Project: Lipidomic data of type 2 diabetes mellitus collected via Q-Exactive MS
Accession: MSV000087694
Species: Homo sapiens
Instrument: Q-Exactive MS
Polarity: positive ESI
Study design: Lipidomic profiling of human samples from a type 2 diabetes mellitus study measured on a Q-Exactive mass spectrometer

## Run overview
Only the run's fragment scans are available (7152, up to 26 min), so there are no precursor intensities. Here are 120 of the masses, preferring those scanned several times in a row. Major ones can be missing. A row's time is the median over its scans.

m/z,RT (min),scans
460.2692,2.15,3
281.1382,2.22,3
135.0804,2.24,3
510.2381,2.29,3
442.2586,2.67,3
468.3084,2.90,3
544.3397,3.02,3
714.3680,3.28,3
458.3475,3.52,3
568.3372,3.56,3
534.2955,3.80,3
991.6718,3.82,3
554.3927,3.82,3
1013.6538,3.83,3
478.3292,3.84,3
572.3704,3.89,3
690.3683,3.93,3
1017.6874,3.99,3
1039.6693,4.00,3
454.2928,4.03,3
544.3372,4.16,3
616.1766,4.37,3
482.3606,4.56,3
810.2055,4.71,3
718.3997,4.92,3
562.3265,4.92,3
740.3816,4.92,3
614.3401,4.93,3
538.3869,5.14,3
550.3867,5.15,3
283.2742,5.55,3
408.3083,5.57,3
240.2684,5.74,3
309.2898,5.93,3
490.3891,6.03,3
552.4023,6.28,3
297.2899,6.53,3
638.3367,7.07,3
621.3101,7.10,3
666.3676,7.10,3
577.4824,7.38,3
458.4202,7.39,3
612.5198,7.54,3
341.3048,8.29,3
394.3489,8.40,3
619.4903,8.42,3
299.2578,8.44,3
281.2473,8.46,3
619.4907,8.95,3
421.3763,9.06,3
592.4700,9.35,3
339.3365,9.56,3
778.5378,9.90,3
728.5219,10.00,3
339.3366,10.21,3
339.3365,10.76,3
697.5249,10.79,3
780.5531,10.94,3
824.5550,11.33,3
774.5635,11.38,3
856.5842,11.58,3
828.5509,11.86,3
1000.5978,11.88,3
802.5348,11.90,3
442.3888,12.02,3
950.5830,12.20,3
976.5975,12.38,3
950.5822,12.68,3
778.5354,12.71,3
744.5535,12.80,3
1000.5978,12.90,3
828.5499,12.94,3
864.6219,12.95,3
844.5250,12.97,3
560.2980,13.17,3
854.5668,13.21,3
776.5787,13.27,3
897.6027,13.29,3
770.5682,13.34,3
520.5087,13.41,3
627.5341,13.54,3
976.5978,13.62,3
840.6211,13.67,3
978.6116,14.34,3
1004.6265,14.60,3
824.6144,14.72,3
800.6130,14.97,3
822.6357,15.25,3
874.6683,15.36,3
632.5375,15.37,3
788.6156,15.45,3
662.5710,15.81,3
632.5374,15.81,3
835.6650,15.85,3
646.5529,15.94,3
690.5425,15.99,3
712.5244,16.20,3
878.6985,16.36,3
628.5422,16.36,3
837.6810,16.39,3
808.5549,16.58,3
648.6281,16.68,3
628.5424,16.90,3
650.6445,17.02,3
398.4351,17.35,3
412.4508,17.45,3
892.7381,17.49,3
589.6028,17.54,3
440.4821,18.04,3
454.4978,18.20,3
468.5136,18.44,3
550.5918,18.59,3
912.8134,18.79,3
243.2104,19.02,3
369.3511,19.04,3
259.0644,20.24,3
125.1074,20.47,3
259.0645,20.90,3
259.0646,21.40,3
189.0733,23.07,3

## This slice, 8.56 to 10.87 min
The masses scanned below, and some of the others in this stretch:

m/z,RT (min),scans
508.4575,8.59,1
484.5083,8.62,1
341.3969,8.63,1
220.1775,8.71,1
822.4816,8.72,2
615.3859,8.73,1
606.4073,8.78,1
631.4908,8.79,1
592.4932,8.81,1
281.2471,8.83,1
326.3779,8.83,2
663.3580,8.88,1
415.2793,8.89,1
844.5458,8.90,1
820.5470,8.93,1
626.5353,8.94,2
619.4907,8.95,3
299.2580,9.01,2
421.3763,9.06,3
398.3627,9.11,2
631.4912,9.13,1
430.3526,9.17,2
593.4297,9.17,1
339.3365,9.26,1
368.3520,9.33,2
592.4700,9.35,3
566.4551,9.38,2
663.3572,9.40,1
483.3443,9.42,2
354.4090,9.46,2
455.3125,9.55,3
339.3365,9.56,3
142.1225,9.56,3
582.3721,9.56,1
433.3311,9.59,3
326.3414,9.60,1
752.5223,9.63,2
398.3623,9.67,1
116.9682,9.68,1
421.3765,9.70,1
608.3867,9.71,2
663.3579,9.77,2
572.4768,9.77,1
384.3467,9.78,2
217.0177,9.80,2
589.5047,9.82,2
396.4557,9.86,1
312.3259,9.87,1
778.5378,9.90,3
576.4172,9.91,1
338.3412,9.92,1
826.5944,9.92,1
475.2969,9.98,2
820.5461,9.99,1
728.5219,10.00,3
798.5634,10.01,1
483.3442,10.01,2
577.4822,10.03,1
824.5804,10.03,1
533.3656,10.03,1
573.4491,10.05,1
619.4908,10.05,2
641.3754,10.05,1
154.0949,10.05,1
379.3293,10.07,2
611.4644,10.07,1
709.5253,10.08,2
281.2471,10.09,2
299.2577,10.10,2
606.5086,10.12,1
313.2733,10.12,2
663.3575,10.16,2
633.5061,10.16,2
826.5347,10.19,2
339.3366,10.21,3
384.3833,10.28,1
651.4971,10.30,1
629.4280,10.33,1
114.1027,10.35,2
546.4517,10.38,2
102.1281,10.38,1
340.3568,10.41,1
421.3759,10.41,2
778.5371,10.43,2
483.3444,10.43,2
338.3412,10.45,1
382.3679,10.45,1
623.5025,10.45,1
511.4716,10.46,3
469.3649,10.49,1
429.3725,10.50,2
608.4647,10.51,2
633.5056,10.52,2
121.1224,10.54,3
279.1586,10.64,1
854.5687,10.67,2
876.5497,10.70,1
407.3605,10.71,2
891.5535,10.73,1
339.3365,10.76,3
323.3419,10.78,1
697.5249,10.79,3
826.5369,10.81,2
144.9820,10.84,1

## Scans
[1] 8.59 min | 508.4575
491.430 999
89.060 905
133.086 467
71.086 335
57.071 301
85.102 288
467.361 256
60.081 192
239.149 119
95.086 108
Likely formula C28H58O6 ([M+NH4]+, ion C28H62NO6+).
Fragment ions:
  57.071 = C4H9+
  71.086 = C5H11+
  85.102 = C6H13+
  95.086 = C7H11+
  239.149 = C10H23O6+
Chance of each structure for C28H58O6 [M+NH4]+:
  2-[2-[2-[2-(2-octadecoxyethoxy)ethoxy]ethoxy]ethoxy]ethanol, CCCCCCCCCCCCCCCCCCOCCOCCOCCOCCOCCO (49%)
  something else (51%)

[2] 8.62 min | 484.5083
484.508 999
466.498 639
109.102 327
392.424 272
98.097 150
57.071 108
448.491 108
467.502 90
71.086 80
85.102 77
Likely formula C31H65NO2 ([M+H]+, ion C31H66NO2+).
Fragment ions:
  57.071 = C4H9+
  71.086 = C5H11+
  85.102 = C6H13+
  98.097 = C6H12N+
  109.102 = C8H13+
  466.498 = C31H64NO+ (H2O lost)
  484.508 = precursor

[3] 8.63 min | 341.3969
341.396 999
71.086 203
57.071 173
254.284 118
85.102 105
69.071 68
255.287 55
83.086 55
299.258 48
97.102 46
Tentative composition C23H50N+. What was isolated is the M+1 isotope of that ion.

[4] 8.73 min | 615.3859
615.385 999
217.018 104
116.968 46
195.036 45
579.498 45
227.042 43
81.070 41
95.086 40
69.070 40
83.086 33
The ion is C34H56NaO8+. This ion alone may not settle the call.

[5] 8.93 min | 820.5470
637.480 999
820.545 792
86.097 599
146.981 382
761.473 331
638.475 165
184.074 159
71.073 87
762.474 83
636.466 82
Likely formula C44H80NO9P ([M+Na]+, ion C44H80NNaO9P+).
Fragment ions:
  86.097 = C5H12N+
  146.981 = C2H5NaO4P+
  761.473 = C41H71NaO9P+ (C3H9N lost)
  820.545 = precursor

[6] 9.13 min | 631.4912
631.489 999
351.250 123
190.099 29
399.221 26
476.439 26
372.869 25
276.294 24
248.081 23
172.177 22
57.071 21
Tentative composition C37H68NaO6+. This ion alone may not settle the call.

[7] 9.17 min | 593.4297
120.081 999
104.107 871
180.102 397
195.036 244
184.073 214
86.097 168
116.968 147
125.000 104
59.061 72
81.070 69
Tentative composition C37H57N2O4+.
Fragment ions:
  59.061 = C2H7N2+
  81.070 = C6H9+
  86.097 = C5H12N+
  104.107 = C5H14NO+
  120.081 = C8H10N+
  180.102 = C10H14NO2+

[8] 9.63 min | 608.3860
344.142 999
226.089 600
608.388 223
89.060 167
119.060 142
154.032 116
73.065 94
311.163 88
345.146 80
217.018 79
Tentative composition C26H58NO14+. A better scan would help confirm this.

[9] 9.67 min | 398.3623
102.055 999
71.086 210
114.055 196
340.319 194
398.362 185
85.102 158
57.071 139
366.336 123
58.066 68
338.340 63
Likely formula C24H47NO3 ([M+H]+, ion C24H48NO3+). Likely class: Carboxylic acids and derivatives.
Fragment ions:
  57.071 = C4H9+
  58.066 = C3H8N+
  71.086 = C5H11+
  85.102 = C6H13+
  102.055 = C4H8NO2+
  114.055 = C5H8NO2+
  398.362 = precursor

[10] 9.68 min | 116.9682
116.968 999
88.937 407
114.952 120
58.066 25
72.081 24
Likely inorganic or metal-containing ion.

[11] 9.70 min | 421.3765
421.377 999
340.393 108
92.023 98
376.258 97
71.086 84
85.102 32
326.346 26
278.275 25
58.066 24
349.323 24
Small ions: 85.102 C6H13+, 71.086 C5H11+.

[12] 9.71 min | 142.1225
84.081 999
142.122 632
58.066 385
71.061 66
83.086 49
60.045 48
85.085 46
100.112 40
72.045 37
Likely formula C8H15NO ([M+H]+, ion C8H16NO+).
Fragment ions:
  58.066 = C3H8N+ (C5H8O lost)
  60.045 = C2H6NO+ (C6H10 lost)
  83.086 = C6H11+ (C2H5NO lost)
  84.081 = C5H10N+ (C3H6O lost)
  100.112 = C6H14N+ (C2H2O lost)
  142.122 = precursor

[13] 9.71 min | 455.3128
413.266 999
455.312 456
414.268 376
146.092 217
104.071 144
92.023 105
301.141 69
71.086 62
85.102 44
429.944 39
Likely formula C27H44O4 ([M+Na]+, ion C27H44NaO4+). Likely class: Benzene and substituted derivatives.
Fragment ions:
  71.086 = C5H11+
  85.102 = C6H13+
  301.141 = C16H22NaO4+ (C11H22 lost)
  413.266 = C24H38NaO4+ (C3H6 lost)
  455.312 = precursor
Chance of each structure for C27H44O4 [M+Na]+:
  1-O-hexadecyl 2-O-propan-2-yl benzene-1,2-dicarboxylate, CCCCCCCCCCCCCCCCOC(=O)c1ccccc1C(=O)OC(C)C (9%)
  1-O-hexadecyl 4-O-propan-2-yl benzene-1,4-dicarboxylate, CCCCCCCCCCCCCCCCOC(=O)c1ccc(C(=O)OC(C)C)cc1 (6%)
  something else (85%)

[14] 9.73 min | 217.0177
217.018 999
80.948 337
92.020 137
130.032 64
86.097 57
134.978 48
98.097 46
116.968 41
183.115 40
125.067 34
Likely inorganic or metal-containing ion. A better scan would help confirm this.

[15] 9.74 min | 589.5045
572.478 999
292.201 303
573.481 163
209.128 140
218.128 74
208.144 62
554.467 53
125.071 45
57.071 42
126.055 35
Likely formula C35H61N3O3 ([M+NH4]+, ion C35H65N4O3+).

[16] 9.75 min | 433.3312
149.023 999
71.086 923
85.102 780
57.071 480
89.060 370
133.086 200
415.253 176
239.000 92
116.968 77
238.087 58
Likely formula C27H44O4 ([M+H]+, ion C27H45O4+). Likely class: Benzene and substituted derivatives.
Fragment ions:
  57.071 = C4H9+
  71.086 = C5H11+
  85.102 = C6H13+
  149.023 = C8H5O3+
Chance of each structure for C27H44O4 [M+H]+:
  CC(C)CCCCCCCOC(=O)c1ccccc1C(=O)OCCCCCCC(C)C (14%)
  2-O-decyl 1-O-nonyl benzene-1,2-dicarboxylate, CCCCCCCCCCOC(=O)c1ccccc1C(=O)OCCCCCCCCC (9%)
  something else (77%)

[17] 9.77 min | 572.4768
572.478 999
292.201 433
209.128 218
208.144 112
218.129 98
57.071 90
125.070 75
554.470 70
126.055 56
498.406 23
Elutes with scan 15, and together they fit one molecule, C35H61N3O3, as [M+NH4]+ there and [M+H]+ here. From this scan alone: Small ions: 126.055 C6H8NO2+, 57.071 C4H9+.

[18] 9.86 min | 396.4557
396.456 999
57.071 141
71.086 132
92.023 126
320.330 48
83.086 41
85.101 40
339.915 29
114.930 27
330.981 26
Tentative composition C27H58N+.

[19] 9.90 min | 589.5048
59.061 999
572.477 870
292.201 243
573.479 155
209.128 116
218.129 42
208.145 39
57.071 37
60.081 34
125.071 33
Tentative composition C35H65N4O3+. A better scan would help confirm this.

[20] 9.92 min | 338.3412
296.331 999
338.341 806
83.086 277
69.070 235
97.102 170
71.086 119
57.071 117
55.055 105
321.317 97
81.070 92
The ion is C22H44NO+.
Fragment ions:
  55.055 = C4H7+
  57.071 = C4H9+
  69.070 = C5H9+
  71.086 = C5H11+
  81.070 = C6H9+
  83.086 = C6H11+
  97.102 = C7H13+
  321.317 = C22H41O+ (NH3 lost)
  338.341 = precursor

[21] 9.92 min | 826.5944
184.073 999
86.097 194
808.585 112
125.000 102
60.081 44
Likely formula C46H84NO9P ([M+H]+, ion C46H85NO9P+).
Fragment ions:
  60.081 = C3H10N+
  86.097 = C5H12N+
  125.000 = C2H6O4P+
  184.073 = C5H15NO4P+
  808.585 = C46H83NO8P+ (H2O lost)

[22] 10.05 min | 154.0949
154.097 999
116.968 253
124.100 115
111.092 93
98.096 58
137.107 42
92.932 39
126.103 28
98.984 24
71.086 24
Unassigned.

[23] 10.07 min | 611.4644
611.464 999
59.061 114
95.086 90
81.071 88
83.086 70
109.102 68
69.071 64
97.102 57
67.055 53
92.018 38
Tentative composition C37H64NaO5+. This ion alone may not settle the call.
Fragment ions:
  67.055 = C5H7+
  69.071 = C5H9+
  81.071 = C6H9+
  83.086 = C6H11+
  95.086 = C7H11+
  97.102 = C7H13+
  109.102 = C8H13+
  611.464 = precursor

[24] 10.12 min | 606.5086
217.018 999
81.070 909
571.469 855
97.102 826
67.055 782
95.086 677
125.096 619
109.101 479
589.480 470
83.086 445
Tentative composition C37H68NO5+.
Fragment ions:
  67.055 = C5H7+
  81.070 = C6H9+
  83.086 = C6H11+
  95.086 = C7H11+
  97.102 = C7H13+
  109.101 = C8H13+
  125.096 = C8H13O+

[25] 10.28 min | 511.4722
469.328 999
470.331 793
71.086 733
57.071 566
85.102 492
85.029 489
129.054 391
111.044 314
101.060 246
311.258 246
The ion is C32H63O4+. Likely class: Fatty Acyls.
Fragment ions:
  57.071 = C4H9+
  71.086 = C5H11+
  85.029 = C4H5O2+
  85.102 = C6H13+
  101.060 = C5H9O2+
  111.044 = C6H7O2+
  129.054 = C6H9O3+

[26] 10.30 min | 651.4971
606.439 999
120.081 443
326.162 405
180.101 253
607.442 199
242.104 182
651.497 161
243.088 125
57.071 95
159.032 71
Small ions: 120.081 C8H10N+. Often a marker: 120.081 (phenylalanine immonium); isomers are possible.

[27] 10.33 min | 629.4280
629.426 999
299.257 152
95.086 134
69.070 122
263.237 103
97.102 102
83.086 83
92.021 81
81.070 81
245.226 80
Small ions: 97.102 C7H13+, 95.086 C7H11+, 83.086 C6H11+, 81.070 C6H9+, 69.070 C5H9+.

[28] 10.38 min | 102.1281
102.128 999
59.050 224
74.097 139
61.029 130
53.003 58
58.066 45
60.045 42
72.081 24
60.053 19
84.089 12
Tentative composition C6H16N+.

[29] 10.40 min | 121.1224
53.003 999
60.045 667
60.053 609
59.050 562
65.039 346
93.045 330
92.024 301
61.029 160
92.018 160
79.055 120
Unknown.

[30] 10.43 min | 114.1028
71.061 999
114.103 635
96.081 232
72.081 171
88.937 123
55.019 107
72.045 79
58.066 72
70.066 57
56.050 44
Likely formula C5H11N3 ([M+H]+, ion C5H12N3+).
Fragment ions:
  56.050 = C3H6N+ (C2H6N2 lost)
  58.066 = C3H8N+ (C2H4N2 lost)
  70.066 = C4H8N+ (CH4N2 lost)
  71.061 = C3H7N2+ (C2H5N lost)
  72.081 = C4H10N+ (CH2N2 lost)
  114.103 = precursor

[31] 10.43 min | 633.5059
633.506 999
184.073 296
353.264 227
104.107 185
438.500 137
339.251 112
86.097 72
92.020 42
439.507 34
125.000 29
Small ions: 104.107 C5H14NO+, 86.097 C5H12N+. Often a marker: 104.107 (choline); isomers are possible.

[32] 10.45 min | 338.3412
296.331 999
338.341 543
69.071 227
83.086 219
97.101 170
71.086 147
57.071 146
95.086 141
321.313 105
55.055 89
The ion is C22H44NO+.

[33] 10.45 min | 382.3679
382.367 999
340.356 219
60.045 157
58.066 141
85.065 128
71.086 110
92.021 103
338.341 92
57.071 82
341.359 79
Tentative composition C24H48NO2+.
Fragment ions:
  57.071 = C4H9+
  58.066 = C3H8N+
  60.045 = C2H6NO+
  71.086 = C5H11+
  85.065 = C5H9O+
  382.367 = precursor

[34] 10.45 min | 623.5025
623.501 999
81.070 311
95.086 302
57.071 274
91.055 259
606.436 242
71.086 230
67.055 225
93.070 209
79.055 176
Tentative composition C41H67O4+.
Fragment ions:
  57.071 = C4H9+
  67.055 = C5H7+
  71.086 = C5H11+
  79.055 = C6H7+
  81.070 = C6H9+
  91.055 = C7H7+
  93.070 = C7H9+
  95.086 = C7H11+
  623.501 = precursor

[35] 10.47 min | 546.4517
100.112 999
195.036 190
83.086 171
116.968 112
Candidate ion formulas, none certain: C34H60NO4+, score 0.87. Assuming C34H60NO4+: assigned ions: 100.112 C6H14N+, 83.086 C6H11+.

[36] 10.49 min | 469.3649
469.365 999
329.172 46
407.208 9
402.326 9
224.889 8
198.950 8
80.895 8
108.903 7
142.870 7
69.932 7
Tentative composition C29H50NaO3+. A better scan would help confirm this.

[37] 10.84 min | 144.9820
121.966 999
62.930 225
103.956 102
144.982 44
Likely inorganic or metal-containing ion.

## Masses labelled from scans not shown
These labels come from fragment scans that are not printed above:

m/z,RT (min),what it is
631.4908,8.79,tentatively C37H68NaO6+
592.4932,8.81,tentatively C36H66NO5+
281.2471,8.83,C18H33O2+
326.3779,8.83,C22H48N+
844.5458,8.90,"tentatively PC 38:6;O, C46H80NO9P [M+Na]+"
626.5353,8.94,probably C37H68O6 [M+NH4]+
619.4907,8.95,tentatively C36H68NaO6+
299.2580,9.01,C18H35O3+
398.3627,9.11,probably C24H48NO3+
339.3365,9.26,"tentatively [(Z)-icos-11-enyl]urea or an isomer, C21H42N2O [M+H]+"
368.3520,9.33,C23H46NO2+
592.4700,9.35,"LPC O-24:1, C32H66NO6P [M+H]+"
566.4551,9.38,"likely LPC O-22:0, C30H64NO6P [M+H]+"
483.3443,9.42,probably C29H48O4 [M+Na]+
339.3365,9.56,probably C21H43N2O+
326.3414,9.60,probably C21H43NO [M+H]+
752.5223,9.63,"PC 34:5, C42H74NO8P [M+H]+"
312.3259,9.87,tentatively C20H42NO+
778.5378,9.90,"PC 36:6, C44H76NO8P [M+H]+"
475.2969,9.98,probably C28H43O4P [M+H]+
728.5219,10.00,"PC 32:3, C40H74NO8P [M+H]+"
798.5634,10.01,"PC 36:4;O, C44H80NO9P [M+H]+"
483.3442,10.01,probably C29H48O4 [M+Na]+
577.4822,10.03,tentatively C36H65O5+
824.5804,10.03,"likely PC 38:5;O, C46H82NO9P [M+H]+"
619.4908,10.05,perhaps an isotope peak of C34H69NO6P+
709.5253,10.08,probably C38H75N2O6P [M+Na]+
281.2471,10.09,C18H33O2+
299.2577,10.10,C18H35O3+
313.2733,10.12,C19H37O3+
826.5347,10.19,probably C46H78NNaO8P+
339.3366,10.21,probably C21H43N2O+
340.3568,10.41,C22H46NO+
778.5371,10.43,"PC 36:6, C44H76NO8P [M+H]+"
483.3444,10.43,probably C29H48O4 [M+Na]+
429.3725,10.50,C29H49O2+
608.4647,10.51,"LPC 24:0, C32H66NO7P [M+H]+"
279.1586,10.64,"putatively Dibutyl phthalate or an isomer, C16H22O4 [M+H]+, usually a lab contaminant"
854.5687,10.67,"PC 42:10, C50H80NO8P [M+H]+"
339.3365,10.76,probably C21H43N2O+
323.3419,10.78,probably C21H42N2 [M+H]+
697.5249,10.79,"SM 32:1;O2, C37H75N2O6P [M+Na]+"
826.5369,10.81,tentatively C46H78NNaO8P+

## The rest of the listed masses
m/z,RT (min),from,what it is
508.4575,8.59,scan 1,probably C28H58O6 [M+NH4]+
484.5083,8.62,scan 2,probably C31H65NO2 [M+H]+
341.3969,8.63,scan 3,perhaps an isotope peak of C23H50N+
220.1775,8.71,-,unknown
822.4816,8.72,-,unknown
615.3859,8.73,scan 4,probably C34H56NaO8+
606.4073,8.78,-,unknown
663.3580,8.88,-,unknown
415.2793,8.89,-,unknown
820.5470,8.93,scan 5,probably C44H80NO9P [M+Na]+
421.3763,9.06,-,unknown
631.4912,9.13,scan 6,tentatively C37H68NaO6+
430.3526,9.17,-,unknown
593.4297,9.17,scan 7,tentatively C37H57N2O4+
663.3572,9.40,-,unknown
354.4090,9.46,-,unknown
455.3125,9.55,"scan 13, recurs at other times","probably C27H44O4 [M+Na]+ (perhaps background, or a peak's tail)"
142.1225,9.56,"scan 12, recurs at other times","probably C8H15NO [M+H]+ (perhaps background, or a peak's tail)"
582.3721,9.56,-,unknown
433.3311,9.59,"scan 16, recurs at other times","probably C27H44O4 [M+H]+ (perhaps background, or a peak's tail)"
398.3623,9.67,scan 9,probably C24H47NO3 [M+H]+
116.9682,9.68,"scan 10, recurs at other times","probably an inorganic or metal-containing ion (perhaps background, or a peak's tail)"
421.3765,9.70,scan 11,unknown
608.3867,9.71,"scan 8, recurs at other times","tentatively C26H58NO14+ (perhaps background, or a peak's tail)"
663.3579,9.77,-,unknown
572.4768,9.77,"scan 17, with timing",probably [M+H]+ of the molecule that gives 589.5047 (C35H61N3O3)
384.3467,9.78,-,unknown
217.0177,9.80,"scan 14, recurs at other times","probably an inorganic or metal-containing ion (perhaps background, or a peak's tail)"
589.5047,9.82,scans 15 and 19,probably C35H61N3O3 [M+NH4]+
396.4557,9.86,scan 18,tentatively C27H58N+
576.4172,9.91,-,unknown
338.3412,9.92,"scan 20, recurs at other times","C22H44NO+ (perhaps background, or a peak's tail)"
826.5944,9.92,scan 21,probably C46H84NO9P [M+H]+
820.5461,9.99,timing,probably [M+Na]+ of the molecule that gives 798.5634 (PC 36:4;O)
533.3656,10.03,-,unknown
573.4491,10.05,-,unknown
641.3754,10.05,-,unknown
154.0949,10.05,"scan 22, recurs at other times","unknown (perhaps background, or a peak's tail)"
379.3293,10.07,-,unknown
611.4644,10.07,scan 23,tentatively C37H64NaO5+
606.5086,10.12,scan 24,tentatively C37H68NO5+
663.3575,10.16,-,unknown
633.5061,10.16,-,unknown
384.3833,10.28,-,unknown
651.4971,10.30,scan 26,unknown
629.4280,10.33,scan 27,unknown
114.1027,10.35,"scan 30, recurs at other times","probably C5H11N3 [M+H]+ (perhaps background, or a peak's tail)"
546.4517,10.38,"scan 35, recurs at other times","unknown (perhaps background, or a peak's tail)"
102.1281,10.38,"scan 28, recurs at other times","tentatively C6H16N+ (perhaps background, or a peak's tail)"
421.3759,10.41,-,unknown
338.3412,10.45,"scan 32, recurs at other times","probably C22H44NO+ (perhaps background, or a peak's tail)"
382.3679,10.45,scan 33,tentatively C24H48NO2+
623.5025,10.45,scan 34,tentatively C41H67O4+
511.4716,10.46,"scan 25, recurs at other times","C32H63O4+ (perhaps background, or a peak's tail)"
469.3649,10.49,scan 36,tentatively C29H50NaO3+
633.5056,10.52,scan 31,unknown
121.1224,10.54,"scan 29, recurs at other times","unknown (perhaps background, or a peak's tail)"
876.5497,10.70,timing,probably [M+Na]+ of the molecule that gives 854.5687 (PC 42:10)
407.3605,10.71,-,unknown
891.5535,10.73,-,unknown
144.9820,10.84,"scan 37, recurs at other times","probably an inorganic or metal-containing ion (perhaps background, or a peak's tail)"

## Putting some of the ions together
- At 9.82 min, 2 masses probably come from one molecule, C35H61N3O3: 589.5047 [M+NH4]+ and 572.4768 [M+H]+.
- At 10.01 min, 2 masses probably come from one molecule, PC 36:4;O (C44H80NO9P): 798.5634 [M+H]+ and 820.5461 [M+Na]+.
- At 10.67 min, 2 masses probably come from one molecule, PC 42:10 (C50H80NO8P): 854.5687 [M+H]+ and 876.5497 [M+Na]+.